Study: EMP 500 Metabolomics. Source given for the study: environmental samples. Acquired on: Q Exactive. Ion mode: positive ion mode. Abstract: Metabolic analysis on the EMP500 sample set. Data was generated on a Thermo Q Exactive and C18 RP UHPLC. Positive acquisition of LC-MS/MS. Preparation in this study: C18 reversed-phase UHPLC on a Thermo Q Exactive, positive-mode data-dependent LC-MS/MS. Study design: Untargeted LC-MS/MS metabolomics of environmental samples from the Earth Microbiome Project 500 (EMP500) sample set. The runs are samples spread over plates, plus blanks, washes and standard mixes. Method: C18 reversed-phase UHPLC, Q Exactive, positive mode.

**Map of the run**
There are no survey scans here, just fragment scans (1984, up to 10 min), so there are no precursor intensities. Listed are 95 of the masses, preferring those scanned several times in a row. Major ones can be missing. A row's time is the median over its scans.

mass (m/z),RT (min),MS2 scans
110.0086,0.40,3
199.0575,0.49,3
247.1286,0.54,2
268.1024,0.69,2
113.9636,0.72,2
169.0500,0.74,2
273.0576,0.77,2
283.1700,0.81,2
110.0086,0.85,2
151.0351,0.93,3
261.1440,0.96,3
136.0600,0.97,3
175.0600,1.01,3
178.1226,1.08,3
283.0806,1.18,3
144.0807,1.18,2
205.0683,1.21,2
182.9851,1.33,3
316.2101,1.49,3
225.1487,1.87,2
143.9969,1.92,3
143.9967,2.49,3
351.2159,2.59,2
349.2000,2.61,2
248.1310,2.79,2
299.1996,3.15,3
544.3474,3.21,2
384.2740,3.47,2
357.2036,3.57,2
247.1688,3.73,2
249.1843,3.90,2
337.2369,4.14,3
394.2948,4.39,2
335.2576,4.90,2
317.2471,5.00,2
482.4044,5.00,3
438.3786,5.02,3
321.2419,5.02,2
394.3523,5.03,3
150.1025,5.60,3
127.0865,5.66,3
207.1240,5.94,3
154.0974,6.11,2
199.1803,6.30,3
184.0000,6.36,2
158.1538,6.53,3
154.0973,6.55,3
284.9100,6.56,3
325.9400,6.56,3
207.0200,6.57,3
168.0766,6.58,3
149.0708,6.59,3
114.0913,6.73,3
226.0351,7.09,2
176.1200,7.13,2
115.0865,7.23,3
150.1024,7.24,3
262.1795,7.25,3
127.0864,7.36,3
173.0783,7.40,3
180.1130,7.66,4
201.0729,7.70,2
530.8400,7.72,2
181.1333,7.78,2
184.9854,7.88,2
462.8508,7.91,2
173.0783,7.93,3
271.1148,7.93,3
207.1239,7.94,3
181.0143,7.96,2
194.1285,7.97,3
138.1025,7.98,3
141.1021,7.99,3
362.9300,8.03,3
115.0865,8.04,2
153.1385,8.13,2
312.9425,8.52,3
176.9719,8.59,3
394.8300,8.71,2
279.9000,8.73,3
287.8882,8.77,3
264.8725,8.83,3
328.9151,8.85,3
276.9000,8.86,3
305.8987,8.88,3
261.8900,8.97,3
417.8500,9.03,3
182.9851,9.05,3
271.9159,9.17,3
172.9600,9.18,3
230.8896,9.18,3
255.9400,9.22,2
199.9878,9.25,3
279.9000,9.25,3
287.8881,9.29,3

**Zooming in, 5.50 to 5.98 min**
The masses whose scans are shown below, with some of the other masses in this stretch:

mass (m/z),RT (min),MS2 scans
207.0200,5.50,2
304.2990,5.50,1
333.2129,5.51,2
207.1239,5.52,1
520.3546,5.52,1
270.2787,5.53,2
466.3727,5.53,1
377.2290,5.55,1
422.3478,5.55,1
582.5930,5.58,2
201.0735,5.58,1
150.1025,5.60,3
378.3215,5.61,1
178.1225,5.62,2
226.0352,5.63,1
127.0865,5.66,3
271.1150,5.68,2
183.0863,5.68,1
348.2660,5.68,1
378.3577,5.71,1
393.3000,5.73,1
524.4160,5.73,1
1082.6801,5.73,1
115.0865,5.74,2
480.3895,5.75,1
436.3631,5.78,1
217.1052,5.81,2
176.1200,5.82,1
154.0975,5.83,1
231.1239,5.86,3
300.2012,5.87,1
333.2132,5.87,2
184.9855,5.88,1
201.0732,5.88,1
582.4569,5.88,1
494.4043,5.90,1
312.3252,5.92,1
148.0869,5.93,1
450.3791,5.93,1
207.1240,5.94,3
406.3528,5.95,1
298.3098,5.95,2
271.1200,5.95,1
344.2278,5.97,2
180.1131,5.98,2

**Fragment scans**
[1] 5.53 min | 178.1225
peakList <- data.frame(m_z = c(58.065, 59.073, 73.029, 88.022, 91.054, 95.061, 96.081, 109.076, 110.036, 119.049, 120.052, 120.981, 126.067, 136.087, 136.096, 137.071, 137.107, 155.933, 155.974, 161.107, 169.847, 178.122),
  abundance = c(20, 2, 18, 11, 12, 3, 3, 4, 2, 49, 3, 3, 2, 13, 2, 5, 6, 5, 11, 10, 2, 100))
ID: Ion formula C11H16NO+; adduct and structure open.
Possible structures for C11H16NO [M]+ (probability): trimethyl(phenacyl)azanium, C[N+](C)(C)CC(=O)c1ccccc1 40%; (2-formylphenyl)methyl-trimethylazanium, C[N+](C)(C)Cc1ccccc1C=O 14%; (3-formylphenyl)methyl-trimethylazanium, C[N+](C)(C)Cc1cccc(C=O)c1 10%; (4-formylphenyl)methyl-trimethylazanium, C[N+](C)(C)Cc1ccc(C=O)cc1 3%; not listed 33%
Peak formulas, by exact mass: 58.065 C3H8N+; 91.054 C7H7+; 96.081 C6H10N+; 119.049 C8H7O+; 178.122 C11H16NO+ (precursor)

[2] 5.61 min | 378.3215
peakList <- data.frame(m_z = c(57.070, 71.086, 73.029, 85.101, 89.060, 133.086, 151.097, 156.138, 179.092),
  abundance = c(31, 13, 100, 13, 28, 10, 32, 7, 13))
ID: Ion C20H44NO5+, likely [M+NH4]+ of C20H40O5; structure open.
Possible structures for C20H40O5 [M+NH4]+ (probability): CCCCCCCCCCCCCOCCOCCOCCOC=O (in silico) 17%; not listed 83%
Peak formulas, by exact mass: 57.070 C4H9+; 71.086 C5H11+; 73.029 C3H5O2+; 85.101 C6H13+; 151.097 C6H15O4+; 156.138 C9H18NO+; 179.092 C7H15O5+

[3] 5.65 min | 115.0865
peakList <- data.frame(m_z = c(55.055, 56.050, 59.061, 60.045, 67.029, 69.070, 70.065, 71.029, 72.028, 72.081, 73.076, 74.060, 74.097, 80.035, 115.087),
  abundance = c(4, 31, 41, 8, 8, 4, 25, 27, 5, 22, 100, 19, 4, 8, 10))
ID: Ion C5H11N2O+, likely [M+H]+ of C5H10N2O; structure open.
Possible structures for C5H10N2O [M+H]+ (probability): N-(1-aminopropylidene)acetamide, CCC(N)=NC(C)=O 6%; N-ethanimidoyl-N-methylacetamide, CC(=N)N(C)C(C)=O 5%; not listed 89%
Peak formulas, by exact mass: 55.055 C4H7+; 56.050 C3H6N+; 59.061 C2H7N2+; 60.045 C2H6NO+; 67.029 C3H3N2+; 70.065 C4H8N+; 72.081 C4H10N+; 73.076 C3H9N2+; 74.060 C3H8NO+; 115.087 C5H11N2O+ (precursor)

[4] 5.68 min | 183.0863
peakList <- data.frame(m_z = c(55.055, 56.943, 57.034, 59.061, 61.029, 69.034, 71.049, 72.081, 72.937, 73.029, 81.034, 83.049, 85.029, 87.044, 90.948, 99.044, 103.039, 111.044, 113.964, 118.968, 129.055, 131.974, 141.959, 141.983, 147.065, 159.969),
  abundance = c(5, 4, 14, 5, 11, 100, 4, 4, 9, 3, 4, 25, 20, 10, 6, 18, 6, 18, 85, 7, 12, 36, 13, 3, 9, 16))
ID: Ion C6H15O6+, likely [M+H]+ of C6H14O6; structure open.
Possible structures for C6H14O6 [M+H]+ (probability): Mannitol, OCC(O)C(O)C(O)C(O)CO 47%; not listed 53%
Peak formulas, by exact mass: 55.055 C4H7+; 57.034 C3H5O+; 61.029 C2H5O2+; 69.034 C4H5O+; 71.049 C4H7O+; 83.049 C5H7O+; 85.029 C4H5O2+; 87.044 C4H7O2+; 99.044 C5H7O2+; 103.039 C4H7O3+; 111.044 C6H7O2+; 129.055 C6H9O3+; 147.065 C6H11O4+

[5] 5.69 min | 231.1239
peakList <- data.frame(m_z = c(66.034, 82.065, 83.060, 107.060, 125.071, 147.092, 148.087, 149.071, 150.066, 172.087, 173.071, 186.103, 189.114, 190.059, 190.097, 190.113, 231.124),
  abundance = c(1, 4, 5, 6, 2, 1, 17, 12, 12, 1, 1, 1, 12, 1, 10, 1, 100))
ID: Ion formula C12H15N4O+; adduct and structure open.
Peak formulas, by exact mass: 66.034 C4H4N+; 82.065 C5H8N+; 83.060 C4H7N2+; 107.060 C6H7N2+; 125.071 C6H9N2O+; 147.092 C9H11N2+; 148.087 C8H10N3+; 149.071 C8H9N2O+; 150.066 C7H8N3O+; 172.087 C10H10N3+; 173.071 C10H9N2O+; 186.103 C11H12N3+; 189.114 C10H13N4+; 190.097 C10H12N3O+; 231.124 C12H15N4O+ (precursor)

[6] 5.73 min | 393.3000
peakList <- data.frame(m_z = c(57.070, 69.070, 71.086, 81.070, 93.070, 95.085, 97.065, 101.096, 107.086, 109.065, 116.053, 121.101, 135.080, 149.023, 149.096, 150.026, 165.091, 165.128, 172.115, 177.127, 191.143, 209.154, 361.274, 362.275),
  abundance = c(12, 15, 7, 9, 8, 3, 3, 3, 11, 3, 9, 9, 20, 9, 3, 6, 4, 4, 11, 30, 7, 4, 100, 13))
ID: Ion formula C24H41O4+; adduct and structure open.
Peak formulas, by exact mass: 57.070 C4H9+; 69.070 C5H9+; 71.086 C5H11+; 81.070 C6H9+; 93.070 C7H9+; 107.086 C8H11+; 121.101 C9H13+; 135.080 C9H11O+; 149.023 C8H5O3+; 177.127 C12H17O+; 191.143 C13H19O+; 361.274 C23H37O3+

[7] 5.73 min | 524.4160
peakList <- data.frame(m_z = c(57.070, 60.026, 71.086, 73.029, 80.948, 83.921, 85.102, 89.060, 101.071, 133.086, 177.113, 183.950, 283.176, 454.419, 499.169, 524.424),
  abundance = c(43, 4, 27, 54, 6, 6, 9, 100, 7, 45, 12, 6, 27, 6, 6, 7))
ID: Ion C27H58NO8+, likely [M+NH4]+ of C27H54O8; structure open. Class: Carboxylic acids and derivatives.
Possible structures for C27H54O8 [M+NH4]+ (probability): CCCCCCCCCCCCCCOCCOCCOCCOCCOCCOCCOC=O (in silico) 14%; not listed 86%
Peak formulas, by exact mass: 57.070 C4H9+; 71.086 C5H11+; 73.029 C3H5O2+; 85.102 C6H13+; 283.176 C12H27O7+

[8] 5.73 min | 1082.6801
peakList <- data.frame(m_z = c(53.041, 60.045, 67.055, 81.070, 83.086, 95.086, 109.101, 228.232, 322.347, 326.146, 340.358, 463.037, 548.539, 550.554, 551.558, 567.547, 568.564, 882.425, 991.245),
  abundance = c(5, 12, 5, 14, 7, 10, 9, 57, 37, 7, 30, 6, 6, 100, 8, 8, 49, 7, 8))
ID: By mass alone: 109.101 C8H13+, 95.086 C7H11+, 83.086 C6H11+, 81.070 C6H9+, 67.055 C5H7+, 60.045 C2H6NO+. No formula scored well. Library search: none.

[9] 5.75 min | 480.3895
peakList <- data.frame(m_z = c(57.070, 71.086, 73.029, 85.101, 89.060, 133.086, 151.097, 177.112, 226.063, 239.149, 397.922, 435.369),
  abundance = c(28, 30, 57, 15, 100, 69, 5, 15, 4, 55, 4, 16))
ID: Ion C25H54NO7+, likely [M+NH4]+ of C25H50O7; structure open.
Possible structures for C25H50O7 [M+NH4]+ (probability): CCCCCCCCCCCCCCOCCOCCOCCOCCOCCOC=O (in silico) 11%; CCCCCCCCCCCCCOCCOCCOCCOCCOCCOC(C)=O 5%; not listed 84%
Peak formulas, by exact mass: 57.070 C4H9+; 71.086 C5H11+; 73.029 C3H5O2+; 85.101 C6H13+; 151.097 C6H15O4+; 239.149 C10H23O6+; 435.369 C24H51O6+

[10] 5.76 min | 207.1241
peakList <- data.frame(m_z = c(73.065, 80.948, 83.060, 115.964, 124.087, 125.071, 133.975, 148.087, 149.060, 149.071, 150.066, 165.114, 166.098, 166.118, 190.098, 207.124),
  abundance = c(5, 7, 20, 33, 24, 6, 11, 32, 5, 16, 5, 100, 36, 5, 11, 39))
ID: Ion formula C10H15N4O+; adduct and structure open.
Peak formulas, by exact mass: 73.065 C4H9O+; 83.060 C4H7N2+; 124.087 C6H10N3+; 125.071 C6H9N2O+; 148.087 C8H10N3+; 149.071 C8H9N2O+; 150.066 C7H8N3O+; 165.114 C8H13N4+; 166.098 C8H12N3O+; 190.098 C10H12N3O+; 207.124 C10H15N4O+ (precursor)

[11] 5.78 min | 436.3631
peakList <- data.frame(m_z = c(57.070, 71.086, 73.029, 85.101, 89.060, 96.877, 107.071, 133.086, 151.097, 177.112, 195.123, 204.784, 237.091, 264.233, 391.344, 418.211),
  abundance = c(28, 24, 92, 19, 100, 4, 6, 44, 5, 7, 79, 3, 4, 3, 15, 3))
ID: Ion C23H50NO6+, likely [M+NH4]+ of C23H46O6; structure open.
Possible structures for C23H46O6 [M+NH4]+ (probability): CCCCCCCCCCCCCCOCCOCCOCCOCCOC=O (in silico) 21%; not listed 79%
Peak formulas, by exact mass: 57.070 C4H9+; 71.086 C5H11+; 73.029 C3H5O2+; 85.101 C6H13+; 107.071 C4H11O3+; 151.097 C6H15O4+; 195.123 C8H19O5+; 391.344 C22H47O5+

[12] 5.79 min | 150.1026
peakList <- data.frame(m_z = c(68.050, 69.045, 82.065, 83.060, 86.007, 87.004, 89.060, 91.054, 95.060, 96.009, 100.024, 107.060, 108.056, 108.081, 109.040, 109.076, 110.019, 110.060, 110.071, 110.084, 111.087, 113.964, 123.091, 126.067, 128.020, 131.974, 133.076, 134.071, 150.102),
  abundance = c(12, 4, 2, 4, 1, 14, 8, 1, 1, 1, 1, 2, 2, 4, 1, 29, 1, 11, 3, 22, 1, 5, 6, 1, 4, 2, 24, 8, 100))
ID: Ion formula C8H12N3+; adduct and structure open.
Peak formulas, by exact mass: 68.050 C4H6N+; 69.045 C3H5N2+; 82.065 C5H8N+; 83.060 C4H7N2+; 95.060 C5H7N2+; 107.060 C6H7N2+; 108.056 C5H6N3+; 108.081 C7H10N+; 109.076 C6H9N2+; 110.071 C5H8N3+; 123.091 C7H11N2+; 133.076 C8H9N2+; 134.071 C7H8N3+; 150.102 C8H12N3+ (precursor)

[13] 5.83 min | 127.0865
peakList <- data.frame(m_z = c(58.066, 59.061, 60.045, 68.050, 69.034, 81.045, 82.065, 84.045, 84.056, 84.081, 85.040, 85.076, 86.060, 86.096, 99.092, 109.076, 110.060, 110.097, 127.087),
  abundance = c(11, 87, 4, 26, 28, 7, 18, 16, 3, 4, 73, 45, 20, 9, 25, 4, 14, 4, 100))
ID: Ion formula C6H11N2O+; adduct and structure open.
Peak formulas, by exact mass: 58.066 C3H8N+; 59.061 C2H7N2+; 60.045 C2H6NO+; 68.050 C4H6N+; 69.034 C4H5O+; 81.045 C4H5N2+; 82.065 C5H8N+; 84.045 C4H6NO+; 84.081 C5H10N+; 85.040 C3H5N2O+; 85.076 C4H9N2+; 86.060 C4H8NO+; 99.092 C5H11N2+; 109.076 C6H9N2+; 110.060 C6H8NO+; 127.087 C6H11N2O+ (precursor)

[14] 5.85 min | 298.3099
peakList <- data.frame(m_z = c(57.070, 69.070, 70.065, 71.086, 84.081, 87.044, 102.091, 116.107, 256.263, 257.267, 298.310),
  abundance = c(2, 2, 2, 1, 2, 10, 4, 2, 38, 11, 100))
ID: Ion C19H40NO+, likely [M+H]+ of C19H39NO; structure open. Class: Fatty Acyls.
Peak formulas, by exact mass: 57.070 C4H9+; 69.070 C5H9+; 70.065 C4H8N+; 84.081 C5H10N+; 102.091 C5H12NO+; 116.107 C6H14NO+; 256.263 C16H34NO+; 298.310 C19H40NO+ (precursor)

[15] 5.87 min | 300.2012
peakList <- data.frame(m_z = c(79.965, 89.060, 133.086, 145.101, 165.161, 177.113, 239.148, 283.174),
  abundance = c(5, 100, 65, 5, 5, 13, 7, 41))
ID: Hexaethylene glycol, OCCOCCOCCOCCOCCOCCO; C12H26O7, [M+NH4]+. No standard was run.
Possible structures for C12H26O7 [M+NH4]+ (probability): Hexaethylene glycol, OCCOCCOCCOCCOCCOCCO 94%; not listed 6%
Peak formulas, by exact mass: 89.060 C4H9O2+ (*CCOCCO); 133.086 C6H13O3+ (*CCOCCOCCO); 145.101 C11H13+; 239.148 C10H23O6+ (*OCCOCCOCCOCCOCCO); 283.174 C12H27O7+

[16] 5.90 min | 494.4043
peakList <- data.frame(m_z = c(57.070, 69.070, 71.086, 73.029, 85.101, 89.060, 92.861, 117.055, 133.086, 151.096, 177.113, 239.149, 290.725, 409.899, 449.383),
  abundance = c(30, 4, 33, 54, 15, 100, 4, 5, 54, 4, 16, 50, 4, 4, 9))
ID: Ion C26H56NO7+, likely [M+NH4]+ of C26H52O7; structure open.
Possible structures for C26H52O7 [M+NH4]+ (probability): CCCCCCCCCCCCCCCOCCOCCOCCOCCOCCOC=O (in silico) 9%; CCCCCCCCCCCCCCCC(=O)OCCOCCOCCOCCOCCO 5%; not listed 86%
Peak formulas, by exact mass: 57.070 C4H9+; 71.086 C5H11+; 73.029 C3H5O2+; 85.101 C6H13+; 117.055 C5H9O3+; 239.149 C10H23O6+; 449.383 C25H53O6+

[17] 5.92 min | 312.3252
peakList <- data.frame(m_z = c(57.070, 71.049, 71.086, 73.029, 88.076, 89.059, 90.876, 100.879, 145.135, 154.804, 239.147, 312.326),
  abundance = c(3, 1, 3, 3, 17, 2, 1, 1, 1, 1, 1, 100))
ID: Ion C20H42NO+, likely [M+H]+ of C20H41NO; structure open.
Possible structures for C20H41NO [M+H]+ (probability): N-hexadecylbutanamide, CCCCCCCCCCCCCCCCNC(=O)CCC 35%; N-hexadecyl-2-methylpropanamide, CCCCCCCCCCCCCCCCNC(=O)C(C)C 4%; not listed 61%
Peak formulas, by exact mass: 57.070 C4H9+; 71.049 C4H7O+; 71.086 C5H11+; 88.076 C4H10NO+; 312.326 C20H42NO+ (precursor)

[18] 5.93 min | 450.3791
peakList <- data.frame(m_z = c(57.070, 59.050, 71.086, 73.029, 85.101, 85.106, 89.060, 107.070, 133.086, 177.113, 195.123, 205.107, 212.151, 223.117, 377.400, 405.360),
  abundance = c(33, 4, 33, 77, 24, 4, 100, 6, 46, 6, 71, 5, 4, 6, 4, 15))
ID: Ion C24H52NO6+, likely [M+NH4]+ of C24H48O6; structure open.
Possible structures for C24H48O6 [M+NH4]+ (probability): CCCCCCCCCCCCCCCOCCOCCOCCOCCOC=O (in silico) 20%; not listed 80%
Peak formulas, by exact mass: 57.070 C4H9+; 59.050 C3H7O+; 71.086 C5H11+; 73.029 C3H5O2+; 85.101 C6H13+; 107.070 C4H11O3+; 195.123 C8H19O5+; 205.107 C9H17O5+; 223.117 C9H19O6+

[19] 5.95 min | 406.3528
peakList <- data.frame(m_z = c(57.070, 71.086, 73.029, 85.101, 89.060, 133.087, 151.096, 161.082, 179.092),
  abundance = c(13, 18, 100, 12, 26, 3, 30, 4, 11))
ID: Ion C22H48NO5+, likely [M+NH4]+ of C22H44O5; structure open.
Possible structures for C22H44O5 [M+NH4]+ (probability): CCCCCCCCCCCCCCCOCCOCCOCCOC=O (in silico) 16%; not listed 84%
Peak formulas, by exact mass: 57.070 C4H9+; 71.086 C5H11+; 73.029 C3H5O2+; 85.101 C6H13+; 151.096 C6H15O4+; 161.082 C7H13O4+; 179.092 C7H15O5+

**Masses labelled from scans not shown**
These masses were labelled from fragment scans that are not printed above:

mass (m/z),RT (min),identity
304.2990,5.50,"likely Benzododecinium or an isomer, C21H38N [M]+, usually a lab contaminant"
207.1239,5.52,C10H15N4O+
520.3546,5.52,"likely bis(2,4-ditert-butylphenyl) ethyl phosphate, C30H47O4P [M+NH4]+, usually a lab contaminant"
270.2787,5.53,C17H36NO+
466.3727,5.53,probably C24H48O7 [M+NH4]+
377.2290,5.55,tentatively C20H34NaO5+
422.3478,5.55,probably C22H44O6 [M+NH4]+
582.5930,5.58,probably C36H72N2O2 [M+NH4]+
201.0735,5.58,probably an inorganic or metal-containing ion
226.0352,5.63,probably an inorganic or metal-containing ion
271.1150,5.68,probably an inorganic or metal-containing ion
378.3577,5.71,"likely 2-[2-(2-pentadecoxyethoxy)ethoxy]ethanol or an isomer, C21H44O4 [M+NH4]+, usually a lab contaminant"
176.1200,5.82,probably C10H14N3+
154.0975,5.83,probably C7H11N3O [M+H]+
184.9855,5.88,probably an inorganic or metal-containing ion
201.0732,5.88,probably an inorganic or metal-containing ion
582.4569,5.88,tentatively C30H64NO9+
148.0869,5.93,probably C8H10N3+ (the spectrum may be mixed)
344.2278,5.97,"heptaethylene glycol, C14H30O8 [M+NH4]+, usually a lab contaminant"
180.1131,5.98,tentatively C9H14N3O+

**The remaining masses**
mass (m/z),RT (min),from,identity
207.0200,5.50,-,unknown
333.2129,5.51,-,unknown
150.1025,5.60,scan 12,C8H12N3+
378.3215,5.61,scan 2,probably C20H40O5 [M+NH4]+
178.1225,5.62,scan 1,C11H16NO+
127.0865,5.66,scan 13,C6H11N2O+
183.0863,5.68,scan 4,probably C6H14O6 [M+H]+
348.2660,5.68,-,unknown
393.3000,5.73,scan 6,C24H41O4+
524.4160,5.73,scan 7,probably C27H54O8 [M+NH4]+
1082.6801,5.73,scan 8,unknown
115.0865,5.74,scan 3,probably C5H10N2O [M+H]+
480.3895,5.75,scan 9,probably C25H50O7 [M+NH4]+
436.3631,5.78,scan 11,probably C23H46O6 [M+NH4]+
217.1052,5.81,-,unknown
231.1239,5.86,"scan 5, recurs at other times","C12H15N4O+ (perhaps background, or a peak's tail)"
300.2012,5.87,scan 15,"Hexaethylene glycol, C12H26O7 [M+NH4]+, usually a lab contaminant"
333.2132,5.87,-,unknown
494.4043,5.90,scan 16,probably C26H52O7 [M+NH4]+
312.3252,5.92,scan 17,probably C20H41NO [M+H]+
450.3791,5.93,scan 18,probably C24H48O6 [M+NH4]+
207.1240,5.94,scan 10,C10H15N4O+
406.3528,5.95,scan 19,probably C22H44O5 [M+NH4]+
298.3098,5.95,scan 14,probably C19H39NO [M+H]+
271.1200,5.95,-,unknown